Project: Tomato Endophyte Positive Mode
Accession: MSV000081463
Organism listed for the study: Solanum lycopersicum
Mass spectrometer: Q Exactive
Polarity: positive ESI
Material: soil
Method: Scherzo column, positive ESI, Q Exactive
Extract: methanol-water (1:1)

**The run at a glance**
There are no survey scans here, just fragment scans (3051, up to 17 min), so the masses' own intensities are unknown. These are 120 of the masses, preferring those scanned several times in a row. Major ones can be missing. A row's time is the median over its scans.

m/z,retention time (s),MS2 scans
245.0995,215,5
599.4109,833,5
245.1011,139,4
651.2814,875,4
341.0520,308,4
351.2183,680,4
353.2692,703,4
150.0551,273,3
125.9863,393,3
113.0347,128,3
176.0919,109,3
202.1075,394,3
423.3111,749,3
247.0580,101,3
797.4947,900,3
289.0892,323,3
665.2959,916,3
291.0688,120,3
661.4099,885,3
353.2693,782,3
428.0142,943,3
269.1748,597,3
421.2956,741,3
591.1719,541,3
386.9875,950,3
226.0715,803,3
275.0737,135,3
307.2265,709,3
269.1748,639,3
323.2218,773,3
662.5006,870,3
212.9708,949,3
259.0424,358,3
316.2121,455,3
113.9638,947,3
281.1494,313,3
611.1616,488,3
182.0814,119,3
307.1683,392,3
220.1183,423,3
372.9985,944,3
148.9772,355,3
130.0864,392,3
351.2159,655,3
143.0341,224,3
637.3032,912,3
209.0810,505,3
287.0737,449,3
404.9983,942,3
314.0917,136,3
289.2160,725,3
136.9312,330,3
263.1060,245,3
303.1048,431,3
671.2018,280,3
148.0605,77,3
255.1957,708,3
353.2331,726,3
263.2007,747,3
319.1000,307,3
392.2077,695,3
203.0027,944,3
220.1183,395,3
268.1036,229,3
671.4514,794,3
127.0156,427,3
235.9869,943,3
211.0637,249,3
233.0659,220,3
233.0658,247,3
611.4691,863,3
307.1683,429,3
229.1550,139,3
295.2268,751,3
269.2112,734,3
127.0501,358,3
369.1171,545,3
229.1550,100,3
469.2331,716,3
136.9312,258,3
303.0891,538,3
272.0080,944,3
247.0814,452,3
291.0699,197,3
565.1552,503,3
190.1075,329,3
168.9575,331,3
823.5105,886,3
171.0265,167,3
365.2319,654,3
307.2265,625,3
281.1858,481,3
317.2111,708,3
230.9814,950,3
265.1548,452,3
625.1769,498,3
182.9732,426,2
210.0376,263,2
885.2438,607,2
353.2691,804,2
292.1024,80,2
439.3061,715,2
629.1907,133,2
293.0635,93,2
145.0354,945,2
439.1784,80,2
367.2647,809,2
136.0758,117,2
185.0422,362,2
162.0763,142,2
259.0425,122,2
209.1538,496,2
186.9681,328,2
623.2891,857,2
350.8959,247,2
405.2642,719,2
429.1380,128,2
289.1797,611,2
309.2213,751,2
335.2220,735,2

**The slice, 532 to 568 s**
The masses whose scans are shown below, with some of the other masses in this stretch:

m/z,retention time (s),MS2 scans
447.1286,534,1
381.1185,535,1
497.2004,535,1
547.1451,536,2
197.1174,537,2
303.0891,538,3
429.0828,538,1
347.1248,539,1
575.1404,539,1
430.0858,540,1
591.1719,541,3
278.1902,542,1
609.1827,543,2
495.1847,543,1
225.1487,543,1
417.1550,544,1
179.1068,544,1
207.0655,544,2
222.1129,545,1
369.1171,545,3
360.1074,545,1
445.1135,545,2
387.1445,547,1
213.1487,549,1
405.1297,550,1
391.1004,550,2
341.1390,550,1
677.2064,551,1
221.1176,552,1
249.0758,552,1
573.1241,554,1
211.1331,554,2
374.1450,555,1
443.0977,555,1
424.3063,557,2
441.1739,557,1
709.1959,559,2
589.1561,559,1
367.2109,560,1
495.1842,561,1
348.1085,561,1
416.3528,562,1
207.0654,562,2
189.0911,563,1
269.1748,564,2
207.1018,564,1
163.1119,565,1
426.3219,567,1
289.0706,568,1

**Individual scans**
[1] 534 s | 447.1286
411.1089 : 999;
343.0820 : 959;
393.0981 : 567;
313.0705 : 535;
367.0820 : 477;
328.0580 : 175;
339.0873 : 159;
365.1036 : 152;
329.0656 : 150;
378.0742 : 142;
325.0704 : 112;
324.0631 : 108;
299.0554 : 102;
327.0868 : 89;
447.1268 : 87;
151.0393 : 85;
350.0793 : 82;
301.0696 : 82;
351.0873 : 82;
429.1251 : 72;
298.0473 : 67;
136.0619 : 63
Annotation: The ion is C22H23O10+. Confidence 1.00. Likely class: Flavonoids.
Peak assignments: 447.1268 = C22H23O10+ precursor; 411.1089 = C22H19O8+; 393.0981 = C22H17O7+; 378.0742 = C21H14O7+•; 367.0820 = C20H15O7+; 365.1036 = C21H17O6+; 351.0873 = C20H15O6+; 343.0820 = C18H15O7+; 339.0873 = C19H15O6+; 329.0656 = C17H13O7+; 328.0580 = C17H12O7+•; 327.0868 = C18H15O6+; 325.0704 = C18H13O6+; 324.0631 = C18H12O6+•; 313.0705 = C17H13O6+; 299.0554 = C16H11O6+; 151.0393 = C8H7O3+

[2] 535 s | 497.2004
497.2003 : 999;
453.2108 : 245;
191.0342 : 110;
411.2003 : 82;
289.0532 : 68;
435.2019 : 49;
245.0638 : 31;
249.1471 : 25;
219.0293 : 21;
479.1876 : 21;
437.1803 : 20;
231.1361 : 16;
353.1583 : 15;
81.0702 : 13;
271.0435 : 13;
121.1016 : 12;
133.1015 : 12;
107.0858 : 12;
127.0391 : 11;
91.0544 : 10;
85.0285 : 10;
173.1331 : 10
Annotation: C22H34NaO11+; most likely C22H34O11 as [M+Na]+. No structure assigned. Confidence 0.90.
Peak assignments: 497.2003 = C22H34NaO11+ precursor; 479.1876 = C22H32NaO10+; 453.2108 = C21H34NaO9+; 411.2003 = C19H32NaO8+; 353.1583 = C16H26NaO7+; 289.0532 = C9H14NaO9+; 271.0435 = C9H12NaO8+; 249.1471 = C13H22NaO3+; 245.0638 = C8H14NaO7+; 231.1361 = C13H20NaO2+; 219.0293 = C11H7O5+; 191.0342 = C10H7O4+; 173.1331 = C13H17+; 133.1015 = C10H13+; 127.0391 = C6H7O3+; 121.1016 = C9H13+; 107.0858 = C8H11+; 91.0544 = C7H7+; 85.0285 = C4H5O2+; 81.0702 = C6H9+

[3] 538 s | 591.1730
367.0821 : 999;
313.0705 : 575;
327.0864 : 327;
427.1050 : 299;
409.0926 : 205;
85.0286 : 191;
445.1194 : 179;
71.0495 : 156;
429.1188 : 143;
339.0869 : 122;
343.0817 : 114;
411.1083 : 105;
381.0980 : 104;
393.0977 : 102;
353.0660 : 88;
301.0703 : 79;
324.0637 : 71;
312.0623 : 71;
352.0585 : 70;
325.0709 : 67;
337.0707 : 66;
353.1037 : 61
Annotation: C28H31O14+; most likely C28H30O14 as [M+H]+. No structure assigned. Confidence 0.82.
Peak assignments: 429.1188 = C22H21O9+; 411.1083 = C22H19O8+; 409.0926 = C22H17O8+; 393.0977 = C22H17O7+; 381.0980 = C21H17O7+; 367.0821 = C20H15O7+; 353.1037 = C20H17O6+; 353.0660 = C19H13O7+; 343.0817 = C18H15O7+; 339.0869 = C19H15O6+; 337.0707 = C19H13O6+; 327.0864 = C18H15O6+; 325.0709 = C18H13O6+; 313.0705 = C17H13O6+; 301.0703 = C16H13O6+; 85.0286 = C4H5O2+; 71.0495 = C4H7O+

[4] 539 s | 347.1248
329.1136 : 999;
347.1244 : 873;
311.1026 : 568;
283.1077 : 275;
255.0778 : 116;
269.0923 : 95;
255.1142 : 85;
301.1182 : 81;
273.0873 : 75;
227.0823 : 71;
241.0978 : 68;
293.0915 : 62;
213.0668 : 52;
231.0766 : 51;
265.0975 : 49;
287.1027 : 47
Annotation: C17H19N2O6+; most likely C17H18N2O6 as [M+H]+. No structure assigned. Confidence 0.88.
Structure candidates for C17H18N2O6 [M+H]+, most likely first: O=Cc1cc(CCC(=O)O)c(Cc2[nH]c(C=O)cc2CCC(=O)O)[nH]1 0.20; something else 0.80
Peak assignments: 347.1244 = C17H19N2O6+ precursor; 329.1136 = C17H17N2O5+; 311.1026 = C17H15N2O4+; 301.1182 = C16H17N2O4+; 293.0915 = C17H13N2O3+; 287.1027 = C15H15N2O4+; 283.1077 = C16H15N2O3+; 273.0873 = C14H13N2O4+; 269.0923 = C15H13N2O3+; 265.0975 = C16H13N2O2+; 255.1142 = C15H15N2O2+; 255.0778 = C14H11N2O3+; 241.0978 = C14H13N2O2+; 231.0766 = C12H11N2O3+; 227.0823 = C13H11N2O2+; 213.0668 = C12H9N2O2+

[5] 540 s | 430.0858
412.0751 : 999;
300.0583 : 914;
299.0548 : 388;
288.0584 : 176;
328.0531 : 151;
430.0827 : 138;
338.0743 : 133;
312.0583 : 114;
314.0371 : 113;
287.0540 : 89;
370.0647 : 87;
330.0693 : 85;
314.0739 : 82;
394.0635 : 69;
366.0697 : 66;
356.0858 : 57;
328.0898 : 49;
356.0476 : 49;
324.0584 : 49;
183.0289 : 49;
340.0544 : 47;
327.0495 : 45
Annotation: Ion formula probably C21H17O10+. What was isolated is the M+1 isotope of that ion.

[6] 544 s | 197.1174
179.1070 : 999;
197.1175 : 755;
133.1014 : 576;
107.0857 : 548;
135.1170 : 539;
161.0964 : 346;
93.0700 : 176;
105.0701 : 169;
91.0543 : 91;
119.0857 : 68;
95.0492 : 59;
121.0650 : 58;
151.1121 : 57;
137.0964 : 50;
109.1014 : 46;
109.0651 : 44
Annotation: C11H16O3, seen as [M+H]+. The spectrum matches Loliolide, CC1(C)CC(O)CC2(C)OC(=O)C=C12 (MSI level 2).
Peak assignments: 197.1175 = C11H17O3+ precursor; 179.1070 = C11H15O2+; 161.0964 = C11H13O+; 151.1121 = C10H15O+; 137.0964 = C9H13O+; 135.1170 = C10H15+; 133.1014 = C10H13+; 121.0650 = C8H9O+; 119.0857 = C9H11+; 109.1014 = C8H13+; 109.0651 = C7H9O+; 107.0857 = C8H11+; 105.0701 = C8H9+; 95.0492 = C6H7O+; 93.0700 = C7H9+; 91.0543 = C7H7+

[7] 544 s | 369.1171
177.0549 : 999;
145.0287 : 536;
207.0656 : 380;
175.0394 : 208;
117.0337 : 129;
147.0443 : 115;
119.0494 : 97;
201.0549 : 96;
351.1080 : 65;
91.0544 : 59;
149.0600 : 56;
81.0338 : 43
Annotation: [M+H]+ of C17H20O9. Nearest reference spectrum 4-Feruloylquinic acid, COc1cc(C=CC(=O)OC2C(O)CC(O)(C(=O)O)CC2O)ccc1O; the fit is partial, so an isomer is as likely. Alternative with the same formula: 3-O-Feruloylquinic acid (COc1cc(C=CC(=O)OC2CC(O)(C(=O)O)CC(O)C2O)ccc1O).
Peak assignments: 177.0549 = C10H9O3+; 149.0600 = C9H9O2+; 145.0287 = C9H5O2+; 117.0337 = C8H5O+

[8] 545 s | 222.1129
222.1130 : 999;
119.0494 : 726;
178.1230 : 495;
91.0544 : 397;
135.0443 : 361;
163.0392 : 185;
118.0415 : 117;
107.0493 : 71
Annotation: The ion is C12H16NO3+. Confidence 1.00.
Peak assignments: 222.1130 = C12H16NO3+ precursor; 178.1230 = C11H16NO+; 163.0392 = C9H7O3+; 135.0443 = C8H7O2+; 119.0494 = C8H7O+; 118.0415 = C8H6O+•; 107.0493 = C7H7O+; 91.0544 = C7H7+

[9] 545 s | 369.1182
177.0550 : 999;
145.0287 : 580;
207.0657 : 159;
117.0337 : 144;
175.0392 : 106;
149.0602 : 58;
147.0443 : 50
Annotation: [M+H]+ of C17H20O9. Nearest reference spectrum 4-Feruloylquinic acid, COc1cc(C=CC(=O)OC2C(O)CC(O)(C(=O)O)CC2O)ccc1O; the fit is partial, so an isomer is as likely. Could also be 3-O-Feruloylquinic acid (COc1cc(C=CC(=O)OC2CC(O)(C(=O)O)CC(O)C2O)ccc1O).
Peak assignments: 177.0550 = C10H9O3+; 149.0602 = C9H9O2+; 145.0287 = C9H5O2+; 117.0337 = C8H5O+

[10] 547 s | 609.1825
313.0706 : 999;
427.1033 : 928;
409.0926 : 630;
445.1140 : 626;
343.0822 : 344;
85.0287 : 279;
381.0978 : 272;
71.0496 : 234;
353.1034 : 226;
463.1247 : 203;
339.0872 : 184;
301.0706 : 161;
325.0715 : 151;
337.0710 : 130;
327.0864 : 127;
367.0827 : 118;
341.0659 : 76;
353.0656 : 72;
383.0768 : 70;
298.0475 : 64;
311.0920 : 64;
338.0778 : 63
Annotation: Tentatively COc1cc2oc(-c3ccc(O)c(O)c3)cc(=O)c2c(O)c1C1OC(CO)C(O)C(O)C1OC1OC(C)C(O)C(O)C1O or a related isomer (C28H32O15, [M+H]+). Confidence 0.51.
Peak assignments: 463.1247 = C22H23O11+; 445.1140 = C22H21O10+; 427.1033 = C22H19O9+; 383.0768 = C20H15O8+; 381.0978 = C21H17O7+; 367.0827 = C20H15O7+; 353.1034 = C20H17O6+; 353.0656 = C19H13O7+; 343.0822 = C18H15O7+; 341.0659 = C18H13O7+; 339.0872 = C19H15O6+; 337.0710 = C19H13O6+; 327.0864 = C18H15O6+; 325.0715 = C18H13O6+; 313.0706 = C17H13O6+; 311.0920 = C18H15O5+; 301.0706 = C16H13O6+; 85.0287 = C4H5O2+; 71.0496 = C4H7O+

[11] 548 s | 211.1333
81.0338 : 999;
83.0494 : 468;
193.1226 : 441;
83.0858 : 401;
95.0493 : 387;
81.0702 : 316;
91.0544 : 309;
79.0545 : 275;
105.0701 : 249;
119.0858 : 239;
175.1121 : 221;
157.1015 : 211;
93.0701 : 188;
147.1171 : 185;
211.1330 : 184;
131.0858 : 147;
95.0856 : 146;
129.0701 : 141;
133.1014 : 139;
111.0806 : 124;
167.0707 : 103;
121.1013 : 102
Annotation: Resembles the [M+H-H2O]+ spectrum of Brassylic acid (O=C(O)CCCCCCCCCCCC(=O)O, m/z 227.1642); the precursor differs by -CH4. Ion formula C12H19O3+. The scaffold is a hypothesis.
Peak assignments: 211.1330 = C12H19O3+ precursor; 193.1226 = C12H17O2+; 175.1121 = C12H15O+; 157.1015 = C12H13+; 147.1171 = C11H15+; 133.1014 = C10H13+; 131.0858 = C10H11+; 129.0701 = C10H9+; 121.1013 = C9H13+; 119.0858 = C9H11+; 111.0806 = C7H11O+; 105.0701 = C8H9+; 95.0856 = C7H11+; 95.0493 = C6H7O+; 93.0701 = C7H9+; 91.0544 = C7H7+; 83.0858 = C6H11+; 83.0494 = C5H7O+; 81.0702 = C6H9+; 81.0338 = C5H5O+; 79.0545 = C6H7+

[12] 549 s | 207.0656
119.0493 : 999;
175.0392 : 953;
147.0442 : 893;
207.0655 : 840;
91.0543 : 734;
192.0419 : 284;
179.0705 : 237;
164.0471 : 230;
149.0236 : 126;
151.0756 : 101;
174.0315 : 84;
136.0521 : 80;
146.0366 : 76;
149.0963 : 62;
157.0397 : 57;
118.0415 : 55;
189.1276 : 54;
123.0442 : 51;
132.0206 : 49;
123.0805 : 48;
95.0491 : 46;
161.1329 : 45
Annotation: The ion is C11H11O4+. Confidence 1.00.
Peak assignments: 207.0655 = C11H11O4+ precursor; 192.0419 = C10H8O4+•; 179.0705 = C10H11O3+; 175.0392 = C10H7O3+; 164.0471 = C9H8O3+•; 151.0756 = C9H11O2+; 149.0236 = C8H5O3+; 147.0442 = C9H7O2+; 123.0805 = C8H11O+; 123.0442 = C7H7O2+; 119.0493 = C8H7O+; 95.0491 = C6H7O+; 91.0543 = C7H7+

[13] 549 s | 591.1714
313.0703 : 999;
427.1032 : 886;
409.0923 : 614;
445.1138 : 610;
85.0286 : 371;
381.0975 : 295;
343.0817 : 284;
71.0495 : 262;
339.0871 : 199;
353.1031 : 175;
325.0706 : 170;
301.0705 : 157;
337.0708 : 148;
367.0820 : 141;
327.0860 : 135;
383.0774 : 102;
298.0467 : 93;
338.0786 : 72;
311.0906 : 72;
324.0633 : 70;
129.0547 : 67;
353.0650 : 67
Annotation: Elutes with scan 10, and together they fit one molecule, C28H32O15, as [M+H]+ there and [M+H-H2O]+ here. The ion is then C28H31O14+.
Peak assignments: 445.1138 = C22H21O10+; 427.1032 = C22H19O9+; 409.0923 = C22H17O8+; 383.0774 = C20H15O8+; 381.0975 = C21H17O7+; 353.1031 = C20H17O6+; 353.0650 = C19H13O7+; 343.0817 = C18H15O7+; 339.0871 = C19H15O6+; 337.0708 = C19H13O6+; 327.0860 = C18H15O6+; 325.0706 = C18H13O6+; 313.0703 = C17H13O6+; 311.0906 = C18H15O5+; 301.0705 = C16H13O6+; 129.0547 = C6H9O3+; 85.0286 = C4H5O2+; 71.0495 = C4H7O+

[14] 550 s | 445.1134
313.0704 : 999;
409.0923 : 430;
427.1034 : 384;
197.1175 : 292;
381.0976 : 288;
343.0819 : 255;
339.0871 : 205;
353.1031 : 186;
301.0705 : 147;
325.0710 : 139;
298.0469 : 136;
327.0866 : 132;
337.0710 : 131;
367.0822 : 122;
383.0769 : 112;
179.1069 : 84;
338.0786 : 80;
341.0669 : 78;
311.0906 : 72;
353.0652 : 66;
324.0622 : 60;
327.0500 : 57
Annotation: The ion is C22H21O10+. Confidence 1.00. Likely class: Flavonoids.
Peak assignments: 427.1034 = C22H19O9+; 409.0923 = C22H17O8+; 383.0769 = C20H15O8+; 381.0976 = C21H17O7+; 367.0822 = C20H15O7+; 353.1031 = C20H17O6+; 353.0652 = C19H13O7+; 343.0819 = C18H15O7+; 341.0669 = C18H13O7+; 339.0871 = C19H15O6+; 337.0710 = C19H13O6+; 327.0866 = C18H15O6+; 327.0500 = C17H11O7+; 325.0710 = C18H13O6+; 313.0704 = C17H13O6+; 311.0906 = C18H15O5+; 301.0705 = C16H13O6+; 298.0469 = C16H10O6+•; 179.1069 = C11H15O2+

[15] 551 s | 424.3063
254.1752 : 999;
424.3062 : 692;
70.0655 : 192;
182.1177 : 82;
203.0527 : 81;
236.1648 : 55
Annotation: Ion formula probably C24H42NO5+. Confidence 0.58.
Peak assignments: 424.3062 = C24H42NO5+ precursor; 254.1752 = C14H24NO3+; 236.1648 = C14H22NO2+; 182.1177 = C10H16NO2+; 70.0655 = C4H8N+

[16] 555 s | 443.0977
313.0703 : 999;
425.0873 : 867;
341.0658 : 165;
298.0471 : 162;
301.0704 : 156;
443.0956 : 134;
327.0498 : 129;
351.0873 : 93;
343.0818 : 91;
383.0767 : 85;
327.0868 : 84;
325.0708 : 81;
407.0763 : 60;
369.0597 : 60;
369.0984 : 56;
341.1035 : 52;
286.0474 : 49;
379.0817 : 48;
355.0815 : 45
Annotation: The ion is C22H19O10+. Confidence 1.00.
Peak assignments: 443.0956 = C22H19O10+ precursor; 425.0873 = C22H17O9+; 407.0763 = C22H15O8+; 383.0767 = C20H15O8+; 379.0817 = C21H15O7+; 369.0984 = C20H17O7+; 369.0597 = C19H13O8+; 355.0815 = C19H15O7+; 351.0873 = C20H15O6+; 343.0818 = C18H15O7+; 341.1035 = C19H17O6+; 341.0658 = C18H13O7+; 327.0868 = C18H15O6+; 327.0498 = C17H11O7+; 325.0708 = C18H13O6+; 313.0703 = C17H13O6+; 301.0704 = C16H13O6+; 298.0471 = C16H10O6+•

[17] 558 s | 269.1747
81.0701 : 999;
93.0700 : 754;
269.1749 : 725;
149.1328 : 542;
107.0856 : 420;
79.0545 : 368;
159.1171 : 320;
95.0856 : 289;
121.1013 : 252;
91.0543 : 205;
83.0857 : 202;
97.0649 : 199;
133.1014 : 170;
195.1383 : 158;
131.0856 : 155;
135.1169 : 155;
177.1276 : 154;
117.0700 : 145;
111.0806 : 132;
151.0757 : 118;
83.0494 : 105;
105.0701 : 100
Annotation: The ion is C15H25O4+. Confidence 1.00.
Peak assignments: 269.1749 = C15H25O4+ precursor; 195.1383 = C12H19O2+; 177.1276 = C12H17O+; 159.1171 = C12H15+; 151.0757 = C9H11O2+; 149.1328 = C11H17+; 135.1169 = C10H15+; 133.1014 = C10H13+; 131.0856 = C10H11+; 121.1013 = C9H13+; 117.0700 = C9H9+; 111.0806 = C7H11O+; 107.0856 = C8H11+; 105.0701 = C8H9+; 97.0649 = C6H9O+; 95.0856 = C7H11+; 93.0700 = C7H9+; 91.0543 = C7H7+; 83.0857 = C6H11+; 83.0494 = C5H7O+; 81.0701 = C6H9+; 79.0545 = C6H7+

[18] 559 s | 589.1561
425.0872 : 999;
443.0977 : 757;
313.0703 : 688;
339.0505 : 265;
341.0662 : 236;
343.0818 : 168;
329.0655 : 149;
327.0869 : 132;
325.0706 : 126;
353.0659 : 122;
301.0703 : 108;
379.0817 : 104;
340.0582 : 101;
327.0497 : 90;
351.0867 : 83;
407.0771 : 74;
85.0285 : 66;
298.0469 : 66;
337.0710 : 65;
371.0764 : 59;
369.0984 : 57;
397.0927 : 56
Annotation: C28H29O14+; most likely C28H28O14 as [M+H]+. No structure assigned. Confidence 0.75.
Peak assignments: 443.0977 = C22H19O10+; 425.0872 = C22H17O9+; 407.0771 = C22H15O8+; 397.0927 = C21H17O8+; 379.0817 = C21H15O7+; 371.0764 = C19H15O8+; 369.0984 = C20H17O7+; 353.0659 = C19H13O7+; 351.0867 = C20H15O6+; 343.0818 = C18H15O7+; 341.0662 = C18H13O7+; 340.0582 = C18H12O7+•; 339.0505 = C18H11O7+; 337.0710 = C19H13O6+; 329.0655 = C17H13O7+; 327.0869 = C18H15O6+; 327.0497 = C17H11O7+; 325.0706 = C18H13O6+; 313.0703 = C17H13O6+; 301.0703 = C16H13O6+; 85.0285 = C4H5O2+

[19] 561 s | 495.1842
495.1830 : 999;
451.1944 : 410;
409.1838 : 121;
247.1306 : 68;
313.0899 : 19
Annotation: C22H32NaO11+; most likely C22H32O11 as [M+Na]+. No structure assigned. Confidence 0.95.
Peak assignments: 495.1830 = C22H32NaO11+ precursor; 451.1944 = C21H32NaO9+; 409.1838 = C19H30NaO8+; 313.0899 = C12H18NaO8+; 247.1306 = C13H20NaO3+

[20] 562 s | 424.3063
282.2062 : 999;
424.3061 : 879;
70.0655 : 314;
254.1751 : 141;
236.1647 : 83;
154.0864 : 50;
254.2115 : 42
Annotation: Ion formula probably C24H42NO5+. Confidence 0.78.
Peak assignments: 424.3061 = C24H42NO5+ precursor; 282.2062 = C16H28NO3+; 254.2115 = C15H28NO2+; 254.1751 = C14H24NO3+; 236.1647 = C14H22NO2+; 154.0864 = C8H12NO2+; 70.0655 = C4H8N+

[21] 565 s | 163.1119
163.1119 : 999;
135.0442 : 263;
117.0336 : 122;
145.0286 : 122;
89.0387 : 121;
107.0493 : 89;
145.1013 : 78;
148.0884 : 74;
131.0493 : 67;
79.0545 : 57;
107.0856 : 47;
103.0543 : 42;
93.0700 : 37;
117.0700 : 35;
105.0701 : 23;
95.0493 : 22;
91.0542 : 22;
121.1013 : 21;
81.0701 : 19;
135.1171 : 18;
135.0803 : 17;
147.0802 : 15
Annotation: The ion is C11H15O+. Confidence 0.97.
Peak assignments: 163.1119 = C11H15O+ precursor; 148.0884 = C10H12O+•; 147.0802 = C10H11O+; 145.1013 = C11H13+; 135.1171 = C10H15+; 135.0803 = C9H11O+; 121.1013 = C9H13+; 117.0700 = C9H9+; 107.0856 = C8H11+; 107.0493 = C7H7O+; 105.0701 = C8H9+; 103.0543 = C8H7+; 95.0493 = C6H7O+; 93.0700 = C7H9+; 91.0542 = C7H7+; 89.0387 = C7H5+; 81.0701 = C6H9+; 79.0545 = C6H7+

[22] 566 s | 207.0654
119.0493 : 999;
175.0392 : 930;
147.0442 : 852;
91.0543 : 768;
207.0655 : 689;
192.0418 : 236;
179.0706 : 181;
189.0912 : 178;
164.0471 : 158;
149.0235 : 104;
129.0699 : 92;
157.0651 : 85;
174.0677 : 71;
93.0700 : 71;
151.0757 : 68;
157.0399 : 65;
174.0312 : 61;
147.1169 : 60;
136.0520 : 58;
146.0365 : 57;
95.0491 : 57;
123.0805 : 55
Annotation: The ion is C11H11O4+. Confidence 1.00. Likely class: Cinnamic acids and derivatives.
Peak assignments: 207.0655 = C11H11O4+ precursor; 192.0418 = C10H8O4+•; 179.0706 = C10H11O3+; 175.0392 = C10H7O3+; 164.0471 = C9H8O3+•; 151.0757 = C9H11O2+; 149.0235 = C8H5O3+; 147.0442 = C9H7O2+; 129.0699 = C10H9+; 123.0805 = C8H11O+; 119.0493 = C8H7O+; 95.0491 = C6H7O+; 93.0700 = C7H9+; 91.0543 = C7H7+

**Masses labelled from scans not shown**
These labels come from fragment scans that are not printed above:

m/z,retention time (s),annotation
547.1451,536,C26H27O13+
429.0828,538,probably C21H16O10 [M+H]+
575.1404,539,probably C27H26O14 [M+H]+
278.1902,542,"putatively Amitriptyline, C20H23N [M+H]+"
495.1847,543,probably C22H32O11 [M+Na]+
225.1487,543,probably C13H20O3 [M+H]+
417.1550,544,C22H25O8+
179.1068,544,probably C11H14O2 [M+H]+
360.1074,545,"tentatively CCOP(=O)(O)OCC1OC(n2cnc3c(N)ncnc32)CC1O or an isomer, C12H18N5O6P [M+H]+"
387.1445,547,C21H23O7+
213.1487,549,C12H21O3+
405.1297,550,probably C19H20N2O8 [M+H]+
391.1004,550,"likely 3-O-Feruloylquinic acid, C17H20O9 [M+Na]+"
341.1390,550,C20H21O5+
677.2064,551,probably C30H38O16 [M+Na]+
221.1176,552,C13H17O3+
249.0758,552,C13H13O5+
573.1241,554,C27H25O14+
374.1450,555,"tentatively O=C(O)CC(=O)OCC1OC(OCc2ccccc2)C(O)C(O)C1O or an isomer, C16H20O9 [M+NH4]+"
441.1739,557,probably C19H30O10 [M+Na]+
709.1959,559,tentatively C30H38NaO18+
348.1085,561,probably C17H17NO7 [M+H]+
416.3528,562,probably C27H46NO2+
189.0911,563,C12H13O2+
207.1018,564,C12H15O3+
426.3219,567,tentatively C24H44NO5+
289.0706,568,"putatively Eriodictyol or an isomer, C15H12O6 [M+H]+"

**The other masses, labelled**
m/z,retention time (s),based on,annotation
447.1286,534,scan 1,C22H23O10+
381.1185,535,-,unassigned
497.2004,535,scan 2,probably C22H34O11 [M+Na]+
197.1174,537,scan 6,"putatively Loliolide, C11H16O3 [M+H]+"
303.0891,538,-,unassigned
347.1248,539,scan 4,probably C17H18N2O6 [M+H]+
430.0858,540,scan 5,perhaps an isotope peak of C21H17O10+
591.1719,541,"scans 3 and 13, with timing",probably [M+H-H2O]+ of the molecule that gives 609.1827 (C28H32O15)
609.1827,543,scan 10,"tentatively COc1cc2oc(-c3ccc(O)c(O)c3)cc(=O)c2c(O)c1C1OC(CO)C(O)C(O)C1OC1OC(C)C(O)C(O)C1O or an isomer, C28H32O15 [M+H]+"
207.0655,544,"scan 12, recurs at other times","C11H11O4+ (perhaps background, or a peak's tail)"
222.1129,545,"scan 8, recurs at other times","C12H16NO3+ (perhaps background, or a peak's tail)"
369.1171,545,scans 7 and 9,"tentatively 4-Feruloylquinic acid or an isomer, C17H20O9 [M+H]+"
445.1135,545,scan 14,C22H21O10+
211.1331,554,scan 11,C12H19O3+
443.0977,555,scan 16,C22H19O10+
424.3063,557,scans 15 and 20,tentatively C24H42NO5+
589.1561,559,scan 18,probably C28H28O14 [M+H]+
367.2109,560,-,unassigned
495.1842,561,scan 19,probably C22H32O11 [M+Na]+
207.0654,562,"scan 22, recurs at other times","C11H11O4+ (perhaps background, or a peak's tail)"
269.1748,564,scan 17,C15H25O4+
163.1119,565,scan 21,C11H15O+

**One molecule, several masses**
- At 543 s, 2 masses probably come from one molecule, tentatively COc1cc2oc(-c3ccc(O)c(O)c3)cc(=O)c2c(O)c1C1OC(CO)C(O)C(O)C1OC1OC(C)C(O)C(O)C1O or an isomer (C28H32O15): 609.1827 [M+H]+ and 591.1719 [M+H-H2O]+.